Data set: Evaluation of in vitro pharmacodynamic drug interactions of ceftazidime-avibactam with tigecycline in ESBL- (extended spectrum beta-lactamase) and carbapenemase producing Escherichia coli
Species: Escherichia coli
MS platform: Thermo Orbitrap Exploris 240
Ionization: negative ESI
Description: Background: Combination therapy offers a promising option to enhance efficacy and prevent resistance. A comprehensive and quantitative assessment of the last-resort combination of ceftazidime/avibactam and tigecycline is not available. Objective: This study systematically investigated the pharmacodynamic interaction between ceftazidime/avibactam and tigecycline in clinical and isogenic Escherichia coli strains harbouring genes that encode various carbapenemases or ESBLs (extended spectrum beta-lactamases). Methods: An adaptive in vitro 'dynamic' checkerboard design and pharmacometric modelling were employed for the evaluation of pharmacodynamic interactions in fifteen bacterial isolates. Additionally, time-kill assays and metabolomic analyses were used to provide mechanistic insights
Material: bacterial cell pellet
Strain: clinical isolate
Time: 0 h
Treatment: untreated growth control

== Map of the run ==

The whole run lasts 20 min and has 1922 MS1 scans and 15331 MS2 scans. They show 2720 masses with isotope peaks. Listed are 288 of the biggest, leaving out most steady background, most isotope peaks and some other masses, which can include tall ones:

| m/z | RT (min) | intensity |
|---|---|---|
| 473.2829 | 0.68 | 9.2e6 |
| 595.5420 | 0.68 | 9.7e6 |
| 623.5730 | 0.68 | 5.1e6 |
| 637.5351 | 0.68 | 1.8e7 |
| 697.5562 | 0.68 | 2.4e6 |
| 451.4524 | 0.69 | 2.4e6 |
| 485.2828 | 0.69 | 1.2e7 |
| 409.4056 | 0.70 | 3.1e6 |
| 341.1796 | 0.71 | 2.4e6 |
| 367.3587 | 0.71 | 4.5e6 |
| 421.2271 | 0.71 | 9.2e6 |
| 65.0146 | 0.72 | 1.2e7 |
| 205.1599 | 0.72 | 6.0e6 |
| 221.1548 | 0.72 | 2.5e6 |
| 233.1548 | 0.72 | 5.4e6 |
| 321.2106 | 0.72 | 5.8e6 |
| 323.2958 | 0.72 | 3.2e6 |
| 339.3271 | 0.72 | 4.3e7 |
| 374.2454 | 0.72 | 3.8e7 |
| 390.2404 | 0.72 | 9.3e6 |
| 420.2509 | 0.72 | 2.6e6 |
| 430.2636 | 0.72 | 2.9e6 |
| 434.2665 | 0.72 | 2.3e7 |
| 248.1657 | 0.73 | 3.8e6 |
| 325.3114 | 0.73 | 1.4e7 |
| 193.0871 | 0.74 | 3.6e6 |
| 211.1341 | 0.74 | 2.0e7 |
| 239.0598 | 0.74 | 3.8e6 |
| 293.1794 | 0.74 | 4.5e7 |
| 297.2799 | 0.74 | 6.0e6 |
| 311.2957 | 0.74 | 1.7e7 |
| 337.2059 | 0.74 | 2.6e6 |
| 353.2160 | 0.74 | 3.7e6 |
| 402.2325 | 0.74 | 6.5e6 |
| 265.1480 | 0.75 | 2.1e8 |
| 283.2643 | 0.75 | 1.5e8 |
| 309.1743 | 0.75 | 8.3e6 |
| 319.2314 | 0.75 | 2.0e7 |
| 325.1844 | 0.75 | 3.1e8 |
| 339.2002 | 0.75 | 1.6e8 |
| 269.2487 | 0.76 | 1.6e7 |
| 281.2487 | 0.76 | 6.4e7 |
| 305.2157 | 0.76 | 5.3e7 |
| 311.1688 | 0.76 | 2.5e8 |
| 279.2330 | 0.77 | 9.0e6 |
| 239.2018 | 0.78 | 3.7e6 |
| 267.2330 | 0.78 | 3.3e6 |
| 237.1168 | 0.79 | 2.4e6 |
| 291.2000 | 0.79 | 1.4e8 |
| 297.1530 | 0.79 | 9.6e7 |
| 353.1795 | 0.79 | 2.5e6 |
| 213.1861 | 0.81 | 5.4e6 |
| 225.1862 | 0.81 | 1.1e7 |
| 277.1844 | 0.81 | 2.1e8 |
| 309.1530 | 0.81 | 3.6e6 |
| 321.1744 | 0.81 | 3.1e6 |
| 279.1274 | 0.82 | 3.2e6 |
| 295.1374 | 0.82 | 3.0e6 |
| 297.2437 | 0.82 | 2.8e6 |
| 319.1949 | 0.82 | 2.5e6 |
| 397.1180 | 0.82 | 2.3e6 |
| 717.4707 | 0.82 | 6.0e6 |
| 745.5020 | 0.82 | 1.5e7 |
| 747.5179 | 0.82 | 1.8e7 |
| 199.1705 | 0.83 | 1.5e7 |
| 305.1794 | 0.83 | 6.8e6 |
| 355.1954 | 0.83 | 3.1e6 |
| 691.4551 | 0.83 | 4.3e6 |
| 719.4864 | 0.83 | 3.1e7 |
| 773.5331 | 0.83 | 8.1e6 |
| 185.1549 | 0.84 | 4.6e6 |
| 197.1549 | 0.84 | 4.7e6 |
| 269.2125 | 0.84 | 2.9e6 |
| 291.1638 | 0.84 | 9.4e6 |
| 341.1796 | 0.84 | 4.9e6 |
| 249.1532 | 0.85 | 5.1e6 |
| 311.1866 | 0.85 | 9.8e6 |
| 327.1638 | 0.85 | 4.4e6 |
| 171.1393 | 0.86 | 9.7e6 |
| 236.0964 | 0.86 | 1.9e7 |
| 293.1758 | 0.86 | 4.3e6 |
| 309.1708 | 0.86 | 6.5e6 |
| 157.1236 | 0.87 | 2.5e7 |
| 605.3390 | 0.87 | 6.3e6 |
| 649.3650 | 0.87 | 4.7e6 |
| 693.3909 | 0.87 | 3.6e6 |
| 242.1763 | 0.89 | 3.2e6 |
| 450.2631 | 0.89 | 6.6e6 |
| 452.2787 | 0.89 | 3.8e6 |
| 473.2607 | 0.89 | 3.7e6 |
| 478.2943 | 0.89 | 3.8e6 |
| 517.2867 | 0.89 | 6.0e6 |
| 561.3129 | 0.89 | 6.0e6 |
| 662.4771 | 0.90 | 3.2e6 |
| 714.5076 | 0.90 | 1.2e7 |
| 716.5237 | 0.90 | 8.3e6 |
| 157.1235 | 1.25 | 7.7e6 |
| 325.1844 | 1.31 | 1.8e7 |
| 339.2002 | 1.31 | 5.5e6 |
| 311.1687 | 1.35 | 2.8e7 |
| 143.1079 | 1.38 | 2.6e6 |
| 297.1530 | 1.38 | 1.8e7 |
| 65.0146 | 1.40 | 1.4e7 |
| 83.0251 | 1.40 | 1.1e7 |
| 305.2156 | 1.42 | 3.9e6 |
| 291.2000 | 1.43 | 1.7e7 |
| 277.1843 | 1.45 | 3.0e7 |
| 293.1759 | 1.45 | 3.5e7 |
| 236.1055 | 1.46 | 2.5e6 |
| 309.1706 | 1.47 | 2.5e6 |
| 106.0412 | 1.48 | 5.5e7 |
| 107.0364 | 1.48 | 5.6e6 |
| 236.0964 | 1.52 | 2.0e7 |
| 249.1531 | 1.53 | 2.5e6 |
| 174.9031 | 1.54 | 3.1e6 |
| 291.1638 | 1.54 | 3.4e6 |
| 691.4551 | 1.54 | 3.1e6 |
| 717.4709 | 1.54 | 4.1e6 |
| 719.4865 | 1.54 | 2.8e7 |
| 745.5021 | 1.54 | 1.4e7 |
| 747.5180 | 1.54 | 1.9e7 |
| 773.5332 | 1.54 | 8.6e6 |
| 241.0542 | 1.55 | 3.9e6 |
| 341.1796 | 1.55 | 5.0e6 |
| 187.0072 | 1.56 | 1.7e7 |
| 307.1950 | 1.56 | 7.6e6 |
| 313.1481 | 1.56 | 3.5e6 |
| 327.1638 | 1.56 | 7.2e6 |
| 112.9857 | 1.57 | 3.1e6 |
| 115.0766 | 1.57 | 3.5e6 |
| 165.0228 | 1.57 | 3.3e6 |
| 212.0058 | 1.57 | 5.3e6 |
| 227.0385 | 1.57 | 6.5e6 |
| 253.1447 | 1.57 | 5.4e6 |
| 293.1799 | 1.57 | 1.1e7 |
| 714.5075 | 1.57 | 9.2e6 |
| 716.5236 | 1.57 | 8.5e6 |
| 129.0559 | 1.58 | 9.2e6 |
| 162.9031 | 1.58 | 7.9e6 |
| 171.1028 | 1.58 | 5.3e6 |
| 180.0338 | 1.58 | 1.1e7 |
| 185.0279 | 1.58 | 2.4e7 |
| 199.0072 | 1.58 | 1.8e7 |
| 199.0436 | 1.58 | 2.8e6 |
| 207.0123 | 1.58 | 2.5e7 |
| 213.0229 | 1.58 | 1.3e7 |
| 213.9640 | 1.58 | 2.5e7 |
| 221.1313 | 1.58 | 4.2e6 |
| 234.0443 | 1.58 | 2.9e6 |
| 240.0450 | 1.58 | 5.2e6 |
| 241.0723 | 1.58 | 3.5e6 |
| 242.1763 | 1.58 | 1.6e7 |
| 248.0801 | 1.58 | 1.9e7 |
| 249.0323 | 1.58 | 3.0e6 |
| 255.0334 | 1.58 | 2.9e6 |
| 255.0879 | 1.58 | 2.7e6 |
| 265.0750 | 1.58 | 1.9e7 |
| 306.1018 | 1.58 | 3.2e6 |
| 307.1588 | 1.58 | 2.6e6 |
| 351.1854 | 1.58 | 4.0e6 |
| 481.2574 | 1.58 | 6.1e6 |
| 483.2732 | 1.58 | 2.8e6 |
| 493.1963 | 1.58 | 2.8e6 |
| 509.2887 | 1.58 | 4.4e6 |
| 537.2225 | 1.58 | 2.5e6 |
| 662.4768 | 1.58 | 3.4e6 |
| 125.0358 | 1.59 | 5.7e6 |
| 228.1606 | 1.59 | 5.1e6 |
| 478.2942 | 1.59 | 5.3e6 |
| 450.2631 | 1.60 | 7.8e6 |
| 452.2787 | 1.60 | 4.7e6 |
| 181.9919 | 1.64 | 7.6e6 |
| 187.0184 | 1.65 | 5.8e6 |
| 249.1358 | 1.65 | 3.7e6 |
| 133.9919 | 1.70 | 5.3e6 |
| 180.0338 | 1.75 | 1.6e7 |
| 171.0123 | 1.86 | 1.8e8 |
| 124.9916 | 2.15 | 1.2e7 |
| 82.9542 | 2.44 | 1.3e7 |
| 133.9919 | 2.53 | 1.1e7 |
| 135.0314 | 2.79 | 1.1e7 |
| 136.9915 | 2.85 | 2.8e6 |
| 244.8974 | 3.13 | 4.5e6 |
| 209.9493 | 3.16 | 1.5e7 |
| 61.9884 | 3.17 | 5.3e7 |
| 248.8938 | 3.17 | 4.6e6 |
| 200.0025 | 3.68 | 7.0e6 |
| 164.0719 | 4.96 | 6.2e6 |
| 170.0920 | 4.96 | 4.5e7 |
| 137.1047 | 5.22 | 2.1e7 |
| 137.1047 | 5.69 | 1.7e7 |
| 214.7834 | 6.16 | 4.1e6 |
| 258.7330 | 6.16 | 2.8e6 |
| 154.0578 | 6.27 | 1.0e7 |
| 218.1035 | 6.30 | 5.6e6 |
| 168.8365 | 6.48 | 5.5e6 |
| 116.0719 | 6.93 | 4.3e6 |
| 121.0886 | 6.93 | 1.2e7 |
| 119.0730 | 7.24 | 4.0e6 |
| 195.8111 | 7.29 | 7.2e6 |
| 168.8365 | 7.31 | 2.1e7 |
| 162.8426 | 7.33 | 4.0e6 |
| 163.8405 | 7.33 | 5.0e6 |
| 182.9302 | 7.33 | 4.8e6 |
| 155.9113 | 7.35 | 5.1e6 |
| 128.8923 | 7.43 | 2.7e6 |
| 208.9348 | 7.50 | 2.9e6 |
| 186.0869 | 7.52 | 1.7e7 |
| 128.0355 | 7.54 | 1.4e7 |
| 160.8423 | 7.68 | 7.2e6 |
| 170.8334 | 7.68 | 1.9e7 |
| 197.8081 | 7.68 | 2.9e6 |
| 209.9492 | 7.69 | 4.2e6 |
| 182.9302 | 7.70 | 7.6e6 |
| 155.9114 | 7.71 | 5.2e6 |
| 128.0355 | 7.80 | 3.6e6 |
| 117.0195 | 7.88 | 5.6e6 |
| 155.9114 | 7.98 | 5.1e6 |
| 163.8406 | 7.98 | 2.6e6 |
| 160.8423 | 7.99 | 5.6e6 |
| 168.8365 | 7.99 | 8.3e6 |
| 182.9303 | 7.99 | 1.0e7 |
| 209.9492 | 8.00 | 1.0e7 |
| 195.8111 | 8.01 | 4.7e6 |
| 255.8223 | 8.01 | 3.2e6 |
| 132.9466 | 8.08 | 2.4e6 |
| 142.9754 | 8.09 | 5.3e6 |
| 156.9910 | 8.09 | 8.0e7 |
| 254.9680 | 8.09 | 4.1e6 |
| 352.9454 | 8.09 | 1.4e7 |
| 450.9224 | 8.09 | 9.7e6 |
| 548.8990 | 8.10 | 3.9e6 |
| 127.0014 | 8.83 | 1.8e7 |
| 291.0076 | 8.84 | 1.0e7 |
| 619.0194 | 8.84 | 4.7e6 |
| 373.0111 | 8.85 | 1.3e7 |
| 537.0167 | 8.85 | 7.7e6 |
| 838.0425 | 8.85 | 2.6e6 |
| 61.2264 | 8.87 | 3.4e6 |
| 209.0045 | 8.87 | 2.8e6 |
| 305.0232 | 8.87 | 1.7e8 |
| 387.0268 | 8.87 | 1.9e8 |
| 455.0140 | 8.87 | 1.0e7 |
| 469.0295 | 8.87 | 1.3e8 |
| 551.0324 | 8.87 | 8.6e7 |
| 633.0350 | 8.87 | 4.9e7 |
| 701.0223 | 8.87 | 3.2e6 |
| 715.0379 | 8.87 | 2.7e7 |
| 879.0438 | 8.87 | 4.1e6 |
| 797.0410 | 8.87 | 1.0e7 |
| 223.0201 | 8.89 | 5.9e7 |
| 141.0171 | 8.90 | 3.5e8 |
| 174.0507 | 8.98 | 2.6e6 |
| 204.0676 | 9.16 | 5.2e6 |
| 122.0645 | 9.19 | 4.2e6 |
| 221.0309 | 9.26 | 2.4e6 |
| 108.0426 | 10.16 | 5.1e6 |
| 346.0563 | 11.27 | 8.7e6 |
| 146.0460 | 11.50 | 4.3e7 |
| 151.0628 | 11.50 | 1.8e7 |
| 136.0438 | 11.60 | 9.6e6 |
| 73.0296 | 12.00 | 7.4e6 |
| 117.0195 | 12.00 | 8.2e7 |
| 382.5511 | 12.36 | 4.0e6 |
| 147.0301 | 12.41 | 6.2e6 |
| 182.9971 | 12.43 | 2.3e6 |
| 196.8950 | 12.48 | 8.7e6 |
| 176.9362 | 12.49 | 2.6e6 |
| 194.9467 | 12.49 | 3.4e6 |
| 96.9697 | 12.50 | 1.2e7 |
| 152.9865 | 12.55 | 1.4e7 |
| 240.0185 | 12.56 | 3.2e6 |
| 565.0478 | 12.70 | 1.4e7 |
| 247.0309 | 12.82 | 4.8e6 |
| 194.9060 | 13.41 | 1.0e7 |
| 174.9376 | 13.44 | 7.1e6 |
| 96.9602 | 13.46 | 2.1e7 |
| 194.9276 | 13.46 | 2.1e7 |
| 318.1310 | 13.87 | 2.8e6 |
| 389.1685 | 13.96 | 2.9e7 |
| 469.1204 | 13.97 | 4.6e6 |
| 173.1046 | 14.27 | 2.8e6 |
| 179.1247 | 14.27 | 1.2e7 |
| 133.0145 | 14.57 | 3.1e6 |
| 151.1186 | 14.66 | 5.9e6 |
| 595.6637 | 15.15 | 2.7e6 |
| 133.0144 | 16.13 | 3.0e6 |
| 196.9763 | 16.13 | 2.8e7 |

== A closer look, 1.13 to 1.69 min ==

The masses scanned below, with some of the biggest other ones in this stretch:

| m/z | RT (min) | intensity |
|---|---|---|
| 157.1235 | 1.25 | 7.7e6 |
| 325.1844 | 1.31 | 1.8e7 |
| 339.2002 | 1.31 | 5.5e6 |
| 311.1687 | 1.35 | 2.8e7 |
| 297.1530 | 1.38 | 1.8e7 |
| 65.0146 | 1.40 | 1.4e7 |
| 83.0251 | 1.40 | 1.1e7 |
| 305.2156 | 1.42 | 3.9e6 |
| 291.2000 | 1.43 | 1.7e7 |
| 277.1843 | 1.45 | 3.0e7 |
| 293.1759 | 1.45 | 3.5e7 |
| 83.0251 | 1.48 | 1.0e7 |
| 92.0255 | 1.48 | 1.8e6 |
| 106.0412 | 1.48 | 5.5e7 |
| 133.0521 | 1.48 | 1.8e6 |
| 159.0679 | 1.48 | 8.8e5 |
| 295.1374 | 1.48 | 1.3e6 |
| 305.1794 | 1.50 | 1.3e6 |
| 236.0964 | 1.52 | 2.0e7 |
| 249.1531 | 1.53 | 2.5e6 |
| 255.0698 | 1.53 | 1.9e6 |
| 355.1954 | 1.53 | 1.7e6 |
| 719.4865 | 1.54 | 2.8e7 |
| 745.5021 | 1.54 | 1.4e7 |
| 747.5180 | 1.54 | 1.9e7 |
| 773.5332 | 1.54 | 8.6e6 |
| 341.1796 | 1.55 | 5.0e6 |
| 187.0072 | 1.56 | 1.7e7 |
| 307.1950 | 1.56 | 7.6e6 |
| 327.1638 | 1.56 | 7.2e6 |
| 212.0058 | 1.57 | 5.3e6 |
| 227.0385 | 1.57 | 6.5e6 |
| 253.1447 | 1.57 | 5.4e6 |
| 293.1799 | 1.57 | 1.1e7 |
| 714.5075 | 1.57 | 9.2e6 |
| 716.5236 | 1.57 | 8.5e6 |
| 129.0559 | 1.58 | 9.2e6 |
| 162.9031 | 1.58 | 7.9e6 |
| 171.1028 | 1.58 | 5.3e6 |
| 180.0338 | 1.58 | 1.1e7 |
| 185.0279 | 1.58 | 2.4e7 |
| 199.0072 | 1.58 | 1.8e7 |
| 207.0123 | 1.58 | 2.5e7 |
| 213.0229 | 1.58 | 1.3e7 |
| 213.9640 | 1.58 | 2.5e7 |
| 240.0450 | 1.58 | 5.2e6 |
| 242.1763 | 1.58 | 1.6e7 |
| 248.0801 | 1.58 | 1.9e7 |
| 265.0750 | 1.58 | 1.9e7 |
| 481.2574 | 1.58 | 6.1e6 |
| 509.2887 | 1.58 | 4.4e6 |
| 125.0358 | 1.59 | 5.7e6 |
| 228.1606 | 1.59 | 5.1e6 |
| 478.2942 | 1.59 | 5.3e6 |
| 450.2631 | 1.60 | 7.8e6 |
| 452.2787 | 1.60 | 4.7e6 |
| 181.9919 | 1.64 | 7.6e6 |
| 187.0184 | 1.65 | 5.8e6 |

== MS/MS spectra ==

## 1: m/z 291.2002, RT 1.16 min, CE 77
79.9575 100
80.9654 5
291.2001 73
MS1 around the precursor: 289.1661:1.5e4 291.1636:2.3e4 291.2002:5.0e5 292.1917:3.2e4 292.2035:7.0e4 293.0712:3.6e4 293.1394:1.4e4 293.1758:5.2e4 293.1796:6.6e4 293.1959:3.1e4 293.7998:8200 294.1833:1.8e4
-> Likely formula C15H32O3S ([M-H]-, ion C15H31O3S-). (p = 0.97).
Peak formulas, by exact mass: 291.2001 = C15H31O3S- precursor | 80.9654 = HO3S-

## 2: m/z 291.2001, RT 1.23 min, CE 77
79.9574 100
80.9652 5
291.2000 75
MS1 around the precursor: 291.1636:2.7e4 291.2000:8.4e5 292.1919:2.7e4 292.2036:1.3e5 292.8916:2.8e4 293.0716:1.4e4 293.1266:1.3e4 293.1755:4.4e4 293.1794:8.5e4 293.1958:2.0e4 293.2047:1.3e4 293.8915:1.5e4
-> Ion formula probably C15H31O3S-. (p = 0.52).
Peak formulas, by exact mass: 291.2000 = C15H31O3S- precursor | 80.9652 = HO3S-

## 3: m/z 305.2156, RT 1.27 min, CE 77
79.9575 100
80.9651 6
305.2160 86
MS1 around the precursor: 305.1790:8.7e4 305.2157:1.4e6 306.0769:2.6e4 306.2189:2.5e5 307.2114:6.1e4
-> Likely 1-Hexadecanesulfonic acid, CCCCCCCCCCCCCCCCS(=O)(=O)O or a close isomer (C16H34O3S, [M-H]-). (p = 0.80).
Peak formulas, by exact mass: 305.2160 = C16H33O3S- precursor | 80.9651 = HO3S-

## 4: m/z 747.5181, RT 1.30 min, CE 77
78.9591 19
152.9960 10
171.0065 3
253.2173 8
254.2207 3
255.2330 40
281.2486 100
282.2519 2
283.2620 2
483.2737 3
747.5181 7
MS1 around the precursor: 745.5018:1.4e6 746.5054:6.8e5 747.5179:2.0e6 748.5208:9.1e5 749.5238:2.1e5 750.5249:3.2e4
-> Lipid: PG 16:0_18:1 (C40H77O10P, [M-H]-).
Peak formulas, by exact mass: 747.5181 = C40H76O10P- precursor | 281.2486 = C18H33O2- | 255.2330 = C16H31O2- | 253.2173 = C16H29O2- | 152.9960 = C3H6O5P- | 78.9591 = O3P-

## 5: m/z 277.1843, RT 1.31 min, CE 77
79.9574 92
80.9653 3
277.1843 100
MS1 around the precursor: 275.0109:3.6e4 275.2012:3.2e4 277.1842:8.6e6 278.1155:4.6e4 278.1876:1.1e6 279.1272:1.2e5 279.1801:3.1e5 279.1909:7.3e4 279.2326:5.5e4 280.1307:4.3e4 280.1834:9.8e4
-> Likely formula C14H30O3S ([M-H]-, ion C14H29O3S-). (p = 0.98). Likely class: Organic sulfonic acids and derivatives.
Possible structures for C14H30O3S [M-H]- (probability): tetradecane-1-sulfonic acid, CCCCCCCCCCCCCCS(=O)(=O)O (0.46) | tetradecane-6-sulfonic acid, CCCCCCCCC(CCCCC)S(=O)(=O)O (0.03) | tetradecane-5-sulfonic acid, CCCCCCCCCC(CCCC)S(=O)(=O)O (0.03) | something else (0.48)

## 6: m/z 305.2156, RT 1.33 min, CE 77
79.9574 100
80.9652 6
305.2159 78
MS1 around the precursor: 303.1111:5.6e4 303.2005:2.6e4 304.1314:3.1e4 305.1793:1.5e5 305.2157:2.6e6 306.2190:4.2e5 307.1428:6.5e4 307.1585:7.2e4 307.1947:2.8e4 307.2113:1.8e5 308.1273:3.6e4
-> Likely 1-Hexadecanesulfonic acid, CCCCCCCCCCCCCCCCS(=O)(=O)O or a close isomer (C16H34O3S, [M-H]-). (p = 0.80).
Peak formulas, by exact mass: 305.2159 = C16H33O3S- precursor | 80.9652 = HO3S-

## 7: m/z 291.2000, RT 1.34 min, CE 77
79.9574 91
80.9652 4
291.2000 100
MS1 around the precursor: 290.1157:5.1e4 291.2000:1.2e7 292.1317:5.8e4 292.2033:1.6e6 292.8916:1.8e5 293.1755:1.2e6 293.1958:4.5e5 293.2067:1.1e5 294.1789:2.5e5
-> Likely formula C15H32O3S ([M-H]-, ion C15H31O3S-). (p = 0.97).
Peak formulas, by exact mass: 291.2000 = C15H31O3S- precursor | 80.9652 = HO3S-

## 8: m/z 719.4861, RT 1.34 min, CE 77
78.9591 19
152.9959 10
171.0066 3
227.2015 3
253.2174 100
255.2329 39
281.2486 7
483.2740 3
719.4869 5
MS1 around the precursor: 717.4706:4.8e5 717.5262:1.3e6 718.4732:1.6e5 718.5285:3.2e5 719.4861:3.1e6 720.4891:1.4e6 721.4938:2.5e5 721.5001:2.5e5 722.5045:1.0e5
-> phosphatidylglycerol (or its isomer BMP); PG 16:0_16:1; C38H73O10P; [M-H]-.
Peak formulas, by exact mass: 719.4869 = C38H72O10P- precursor | 281.2486 = C18H33O2- | 255.2329 = C16H31O2- | 253.2174 = C16H29O2- | 152.9959 = C3H6O5P- | 78.9591 = O3P-

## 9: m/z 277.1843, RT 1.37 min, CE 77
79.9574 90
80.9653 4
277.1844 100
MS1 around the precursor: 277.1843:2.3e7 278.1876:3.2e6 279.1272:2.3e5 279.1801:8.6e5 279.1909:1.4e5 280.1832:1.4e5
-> Likely formula C14H30O3S ([M-H]-, ion C14H29O3S-). (p = 0.98).
Possible structures for C14H30O3S [M-H]- (probability): tetradecane-1-sulfonic acid, CCCCCCCCCCCCCCS(=O)(=O)O (0.46) | tetradecane-6-sulfonic acid, CCCCCCCCC(CCCCC)S(=O)(=O)O (0.03) | tetradecane-5-sulfonic acid, CCCCCCCCCC(CCCC)S(=O)(=O)O (0.03) | something else (0.48)
Peak formulas, by exact mass: 277.1844 = C14H29O3S- precursor | 80.9653 = HO3S-

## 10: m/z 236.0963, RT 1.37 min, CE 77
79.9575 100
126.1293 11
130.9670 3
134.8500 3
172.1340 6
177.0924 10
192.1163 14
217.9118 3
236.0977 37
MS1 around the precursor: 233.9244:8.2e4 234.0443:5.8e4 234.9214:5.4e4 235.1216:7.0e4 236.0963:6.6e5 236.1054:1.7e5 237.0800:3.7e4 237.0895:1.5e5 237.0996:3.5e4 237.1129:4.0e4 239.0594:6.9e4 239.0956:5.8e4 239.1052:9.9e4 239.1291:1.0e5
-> Likely formula C9H19NO4S ([M-H]-, ion C9H18NO4S-). (p = 0.97).
Possible structures for C9H19NO4S [M-H]- (probability): (dibutylamino)-oxomethanesulfonic acid, CCCCN(CCCC)C(=O)S(=O)(=O)O (0.11) | something else (0.89)
Peak formulas, by exact mass: 236.0977 = C9H18NO4S- precursor | 172.1340 = C9H18NO2- (O2S lost) | 126.1293 = C8H16N-

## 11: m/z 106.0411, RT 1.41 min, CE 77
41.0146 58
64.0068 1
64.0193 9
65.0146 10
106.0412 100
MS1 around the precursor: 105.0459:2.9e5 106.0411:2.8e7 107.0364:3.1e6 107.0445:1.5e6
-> Likely formula C5H5N3 ([M-H]-, ion C5H4N3-). (p = 0.90).
Possible structures for C5H5N3 [M-H]- (probability): 5-ethynyl-1H-imidazol-2-amine, C#Cc1cnc(N)[nH]1 (0.11) | CC(CC#N)=NC#N (in silico) (0.04) | something else (0.85)
Peak formulas, by exact mass: 106.0412 = C5H4N3- precursor | 65.0146 = C3HN2- (C2H3N lost) | 64.0193 = C4H2N- (CH2N2 lost)

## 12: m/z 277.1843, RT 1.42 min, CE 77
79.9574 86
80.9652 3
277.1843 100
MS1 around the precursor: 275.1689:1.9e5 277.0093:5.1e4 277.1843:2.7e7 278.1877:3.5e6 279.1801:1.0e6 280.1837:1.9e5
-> Likely formula C14H30O3S ([M-H]-, ion C14H29O3S-). (p = 0.98).
Possible structures for C14H30O3S [M-H]- (probability): tetradecane-1-sulfonic acid, CCCCCCCCCCCCCCS(=O)(=O)O (0.46) | tetradecane-6-sulfonic acid, CCCCCCCCC(CCCCC)S(=O)(=O)O (0.03) | tetradecane-5-sulfonic acid, CCCCCCCCCC(CCCC)S(=O)(=O)O (0.03) | something else (0.48)

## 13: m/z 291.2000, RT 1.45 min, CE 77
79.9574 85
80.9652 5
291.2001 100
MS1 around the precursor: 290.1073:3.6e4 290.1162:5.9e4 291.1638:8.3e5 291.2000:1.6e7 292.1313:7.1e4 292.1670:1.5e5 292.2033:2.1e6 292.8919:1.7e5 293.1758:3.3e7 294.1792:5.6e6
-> Likely formula C15H32O3S ([M-H]-, ion C15H31O3S-). (p = 0.97).
Peak formulas, by exact mass: 291.2001 = C15H31O3S- precursor | 80.9652 = HO3S-

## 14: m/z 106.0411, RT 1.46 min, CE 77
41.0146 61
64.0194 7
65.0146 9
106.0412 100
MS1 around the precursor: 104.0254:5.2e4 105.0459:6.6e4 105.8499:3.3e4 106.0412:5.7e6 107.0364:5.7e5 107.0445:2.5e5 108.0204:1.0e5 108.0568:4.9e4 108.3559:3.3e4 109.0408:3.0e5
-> Likely formula C5H5N3 ([M-H]-, ion C5H4N3-). (p = 0.90).
Possible structures for C5H5N3 [M-H]- (probability): 5-ethynyl-1H-imidazol-2-amine, C#Cc1cnc(N)[nH]1 (0.11) | CC(CC#N)=NC#N (in silico) (0.04) | something else (0.85)
Peak formulas, by exact mass: 106.0412 = C5H4N3- precursor | 65.0146 = C3HN2- (C2H3N lost) | 64.0194 = C4H2N- (CH2N2 lost)

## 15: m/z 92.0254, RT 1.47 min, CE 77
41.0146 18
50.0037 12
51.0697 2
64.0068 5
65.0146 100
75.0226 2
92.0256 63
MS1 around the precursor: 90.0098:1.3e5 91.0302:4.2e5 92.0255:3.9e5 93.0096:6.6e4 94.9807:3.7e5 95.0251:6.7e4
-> Likely formula C4H3N3 ([M-H]-, ion C4H2N3-). (p = 0.99).
Peak formulas, by exact mass: 92.0256 = C4H2N3- precursor | 65.0146 = C3HN2- (HCN lost) | 50.0037 = C3N- (CH2N2 lost)

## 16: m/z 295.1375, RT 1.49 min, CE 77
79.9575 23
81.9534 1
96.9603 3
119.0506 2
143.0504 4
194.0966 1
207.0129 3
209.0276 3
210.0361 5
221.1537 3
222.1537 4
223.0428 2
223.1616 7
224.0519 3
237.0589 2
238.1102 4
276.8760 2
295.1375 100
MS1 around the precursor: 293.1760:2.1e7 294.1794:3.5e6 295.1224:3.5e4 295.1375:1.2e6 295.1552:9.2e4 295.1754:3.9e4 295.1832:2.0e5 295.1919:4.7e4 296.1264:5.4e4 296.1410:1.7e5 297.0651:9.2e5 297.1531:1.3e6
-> Formula candidates: C16H23O3S- 0.75. Top candidate: [M-H]- of C16H24O3S. If C16H23O3S-: fragments: 237.0589 C12H13O3S-, 223.0428 C11H11O3S-, 209.0276 C10H9O3S-, 143.0504 C10H7O-, 119.0506 C8H7O-.

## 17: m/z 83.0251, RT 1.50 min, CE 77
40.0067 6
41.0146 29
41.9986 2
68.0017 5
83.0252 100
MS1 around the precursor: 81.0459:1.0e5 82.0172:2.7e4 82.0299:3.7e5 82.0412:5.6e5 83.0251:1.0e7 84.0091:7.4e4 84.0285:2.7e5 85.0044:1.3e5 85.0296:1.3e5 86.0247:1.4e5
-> Likely formula C3H4N2O ([M-H]-, ion C3H3N2O-). (p = 0.99).
Possible structures for C3H4N2O [M-H]- (probability): N-cyanoacetamide, CC(=O)NC#N (0.43) | something else (0.57)
Peak formulas, by exact mass: 83.0252 = C3H3N2O- precursor | 68.0017 = C2N2O-• | 41.9986 = CNO- (C2H3N lost)

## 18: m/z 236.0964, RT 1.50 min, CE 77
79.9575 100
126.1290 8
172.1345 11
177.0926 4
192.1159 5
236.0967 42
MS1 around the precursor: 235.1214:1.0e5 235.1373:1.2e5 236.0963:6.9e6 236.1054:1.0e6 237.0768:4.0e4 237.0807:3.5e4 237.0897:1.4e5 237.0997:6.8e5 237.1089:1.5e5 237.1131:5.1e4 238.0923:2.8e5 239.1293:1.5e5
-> Likely formula C9H19NO4S ([M-H]-, ion C9H18NO4S-). (p = 0.99).
Possible structures for C9H19NO4S [M-H]- (probability): (dibutylamino)-oxomethanesulfonic acid, CCCCN(CCCC)C(=O)S(=O)(=O)O (0.11) | something else (0.89)
Peak formulas, by exact mass: 236.0967 = C9H18NO4S- precursor | 172.1345 = C9H18NO2- (O2S lost) | 126.1290 = C8H16N-

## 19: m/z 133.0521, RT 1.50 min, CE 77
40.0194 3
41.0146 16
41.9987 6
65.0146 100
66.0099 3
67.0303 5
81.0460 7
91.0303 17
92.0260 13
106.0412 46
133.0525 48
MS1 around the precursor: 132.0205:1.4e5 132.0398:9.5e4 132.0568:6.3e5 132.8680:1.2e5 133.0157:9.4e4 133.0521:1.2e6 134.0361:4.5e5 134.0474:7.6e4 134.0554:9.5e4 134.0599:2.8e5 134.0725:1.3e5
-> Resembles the [M-H]- spectrum of Adenine (Nc1ncnc2[nH]cnc12, m/z 134.0472); the precursor differs by +CH -N. (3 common, 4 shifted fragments) That gives C6H6N4 ([M-H]-). The formula is firmer than the structure.
Peak formulas, by exact mass: 133.0525 = C6H5N4- precursor | 106.0412 = C5H4N3- (HCN lost) | 92.0260 = C4H2N3- (C2H3N lost) | 91.0303 = C5H3N2- (CH2N2 lost) | 67.0303 = C3H3N2- (C3H2N2 lost) | 65.0146 = C3HN2- (C3H4N2 lost) | 40.0194 = C2H2N- (C4H3N3 lost)

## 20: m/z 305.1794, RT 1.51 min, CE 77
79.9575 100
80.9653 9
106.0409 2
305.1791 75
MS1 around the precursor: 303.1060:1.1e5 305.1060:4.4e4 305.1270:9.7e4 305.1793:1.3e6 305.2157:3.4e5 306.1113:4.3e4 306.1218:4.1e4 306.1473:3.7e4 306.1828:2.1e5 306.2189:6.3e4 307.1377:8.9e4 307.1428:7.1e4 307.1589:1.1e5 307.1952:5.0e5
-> Ion formula probably C15H29O4S-. (p = 0.60).
Peak formulas, by exact mass: 305.1791 = C15H29O4S- precursor | 80.9653 = HO3S-

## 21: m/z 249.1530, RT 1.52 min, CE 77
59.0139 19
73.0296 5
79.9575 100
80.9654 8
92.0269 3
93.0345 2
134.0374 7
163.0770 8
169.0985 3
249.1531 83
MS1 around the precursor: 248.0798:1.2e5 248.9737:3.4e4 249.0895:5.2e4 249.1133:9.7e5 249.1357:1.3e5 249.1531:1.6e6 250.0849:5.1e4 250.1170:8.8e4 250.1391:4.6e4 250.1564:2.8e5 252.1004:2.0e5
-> Best formula C12H26O3S as [M-H]-; not identified further.
Peak formulas, by exact mass: 249.1531 = C12H25O3S- precursor | 80.9654 = HO3S- | 73.0296 = C3H5O2- | 59.0139 = C2H3O2-

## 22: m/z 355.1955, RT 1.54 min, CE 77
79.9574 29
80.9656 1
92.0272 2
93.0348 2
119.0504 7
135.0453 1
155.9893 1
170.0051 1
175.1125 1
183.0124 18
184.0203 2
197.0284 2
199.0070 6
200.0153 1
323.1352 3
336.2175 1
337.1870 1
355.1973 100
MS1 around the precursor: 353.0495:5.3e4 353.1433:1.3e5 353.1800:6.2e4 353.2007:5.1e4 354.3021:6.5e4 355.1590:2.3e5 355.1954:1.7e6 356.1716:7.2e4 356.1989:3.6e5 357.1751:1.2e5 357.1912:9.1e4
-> Ion formula probably C19H31O4S-. (p = 0.51).
Peak formulas, by exact mass: 355.1973 = C19H31O4S- precursor | 199.0070 = C8H7O4S- | 197.0284 = C9H9O3S- | 183.0124 = C8H7O3S- | 119.0504 = C8H7O- | 93.0348 = C6H5O-

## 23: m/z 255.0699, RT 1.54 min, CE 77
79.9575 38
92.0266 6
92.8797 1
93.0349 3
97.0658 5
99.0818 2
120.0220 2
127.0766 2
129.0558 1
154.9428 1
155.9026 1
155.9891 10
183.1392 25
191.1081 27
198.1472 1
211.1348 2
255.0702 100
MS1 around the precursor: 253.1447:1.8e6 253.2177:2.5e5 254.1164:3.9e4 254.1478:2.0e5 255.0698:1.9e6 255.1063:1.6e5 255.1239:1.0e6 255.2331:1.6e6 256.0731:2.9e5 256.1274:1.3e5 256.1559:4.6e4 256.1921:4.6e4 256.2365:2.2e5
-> Ion formula probably C12H15O4S-. (p = 0.56) The spectrum may be mixed.
Peak formulas, by exact mass: 255.0702 = C12H15O4S- precursor | 191.1081 = C12H15O2- (O2S lost) | 155.9891 = C6H4O3S-• | 127.0766 = C7H11O2- | 99.0818 = C6H11O- | 97.0658 = C6H9O- | 93.0349 = C6H5O- | 92.0266 = C6H4O-•

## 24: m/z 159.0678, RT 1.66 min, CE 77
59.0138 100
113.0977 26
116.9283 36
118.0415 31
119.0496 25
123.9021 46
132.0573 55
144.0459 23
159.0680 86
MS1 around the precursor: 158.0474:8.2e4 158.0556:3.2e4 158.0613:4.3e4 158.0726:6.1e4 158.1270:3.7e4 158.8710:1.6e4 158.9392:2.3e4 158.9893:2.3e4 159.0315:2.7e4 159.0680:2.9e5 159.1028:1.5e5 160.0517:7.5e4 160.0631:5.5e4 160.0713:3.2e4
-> Ion formula probably C8H7N4-.

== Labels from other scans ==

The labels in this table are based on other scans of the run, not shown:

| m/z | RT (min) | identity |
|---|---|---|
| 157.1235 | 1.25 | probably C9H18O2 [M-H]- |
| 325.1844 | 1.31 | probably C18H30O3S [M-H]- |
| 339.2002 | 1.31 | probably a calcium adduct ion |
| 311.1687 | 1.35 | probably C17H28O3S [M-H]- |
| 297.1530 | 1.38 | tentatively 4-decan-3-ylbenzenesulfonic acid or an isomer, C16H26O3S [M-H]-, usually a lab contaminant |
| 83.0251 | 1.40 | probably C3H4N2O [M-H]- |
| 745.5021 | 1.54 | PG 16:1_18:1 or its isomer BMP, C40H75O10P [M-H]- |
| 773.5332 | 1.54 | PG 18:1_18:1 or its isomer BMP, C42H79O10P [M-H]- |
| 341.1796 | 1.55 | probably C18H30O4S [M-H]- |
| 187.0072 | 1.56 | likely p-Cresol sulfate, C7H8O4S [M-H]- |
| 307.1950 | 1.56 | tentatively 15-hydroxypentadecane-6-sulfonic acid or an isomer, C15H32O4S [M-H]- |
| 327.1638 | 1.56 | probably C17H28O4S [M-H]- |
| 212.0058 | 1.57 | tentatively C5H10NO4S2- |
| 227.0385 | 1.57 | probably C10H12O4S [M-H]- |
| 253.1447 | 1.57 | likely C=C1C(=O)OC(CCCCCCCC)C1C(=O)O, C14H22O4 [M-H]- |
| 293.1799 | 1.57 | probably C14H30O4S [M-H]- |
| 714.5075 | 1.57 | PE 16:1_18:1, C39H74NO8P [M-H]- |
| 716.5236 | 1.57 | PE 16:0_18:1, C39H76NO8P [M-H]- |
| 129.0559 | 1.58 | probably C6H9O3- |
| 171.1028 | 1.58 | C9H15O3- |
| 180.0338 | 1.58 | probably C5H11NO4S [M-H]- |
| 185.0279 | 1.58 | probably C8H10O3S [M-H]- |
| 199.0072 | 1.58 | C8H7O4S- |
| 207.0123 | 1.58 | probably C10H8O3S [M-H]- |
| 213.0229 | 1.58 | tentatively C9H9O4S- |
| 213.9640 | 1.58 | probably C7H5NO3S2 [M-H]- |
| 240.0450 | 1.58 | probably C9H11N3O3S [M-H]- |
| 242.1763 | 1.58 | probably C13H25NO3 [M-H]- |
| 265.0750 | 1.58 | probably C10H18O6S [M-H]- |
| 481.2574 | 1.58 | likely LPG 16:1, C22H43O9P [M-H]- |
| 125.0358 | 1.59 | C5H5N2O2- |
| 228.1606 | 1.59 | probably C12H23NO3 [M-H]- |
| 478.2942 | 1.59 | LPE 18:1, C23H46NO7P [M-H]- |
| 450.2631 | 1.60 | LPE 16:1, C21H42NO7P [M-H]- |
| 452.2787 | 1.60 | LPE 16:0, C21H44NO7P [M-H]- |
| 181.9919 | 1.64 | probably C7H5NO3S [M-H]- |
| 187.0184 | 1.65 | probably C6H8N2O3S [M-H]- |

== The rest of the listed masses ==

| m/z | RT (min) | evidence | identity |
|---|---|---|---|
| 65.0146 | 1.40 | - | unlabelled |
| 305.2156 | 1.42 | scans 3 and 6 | likely 1-Hexadecanesulfonic acid or an isomer, C16H34O3S [M-H]-, usually a lab contaminant |
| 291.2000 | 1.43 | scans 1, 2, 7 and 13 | probably C15H32O3S [M-H]- |
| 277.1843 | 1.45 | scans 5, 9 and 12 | probably C14H30O3S [M-H]- |
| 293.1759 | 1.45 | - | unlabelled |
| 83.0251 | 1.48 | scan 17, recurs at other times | probably C3H4N2O [M-H]- (perhaps background, or a peak's tail) |
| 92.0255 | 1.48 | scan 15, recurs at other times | probably C4H3N3 [M-H]- (perhaps background, or a peak's tail) |
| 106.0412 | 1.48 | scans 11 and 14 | probably C5H5N3 [M-H]- |
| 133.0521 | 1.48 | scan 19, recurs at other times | probably C6H6N4 [M-H]- (perhaps background, or a peak's tail) |
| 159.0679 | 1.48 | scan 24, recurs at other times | tentatively C8H7N4- (perhaps background, or a peak's tail) |
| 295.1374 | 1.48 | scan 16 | unlabelled |
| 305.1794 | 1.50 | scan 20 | tentatively C15H29O4S- |
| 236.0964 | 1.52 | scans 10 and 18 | probably C9H19NO4S [M-H]- |
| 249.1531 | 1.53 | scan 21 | probably C12H26O3S [M-H]- |
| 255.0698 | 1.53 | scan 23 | tentatively C12H15O4S- (the spectrum may be mixed) |
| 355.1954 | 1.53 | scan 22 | tentatively C19H31O4S- |
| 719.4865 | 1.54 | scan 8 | PG 16:0_16:1 or its isomer BMP, C38H73O10P [M-H]- |
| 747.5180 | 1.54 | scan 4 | PG 16:0_18:1 or its isomer BMP, C40H77O10P [M-H]- |
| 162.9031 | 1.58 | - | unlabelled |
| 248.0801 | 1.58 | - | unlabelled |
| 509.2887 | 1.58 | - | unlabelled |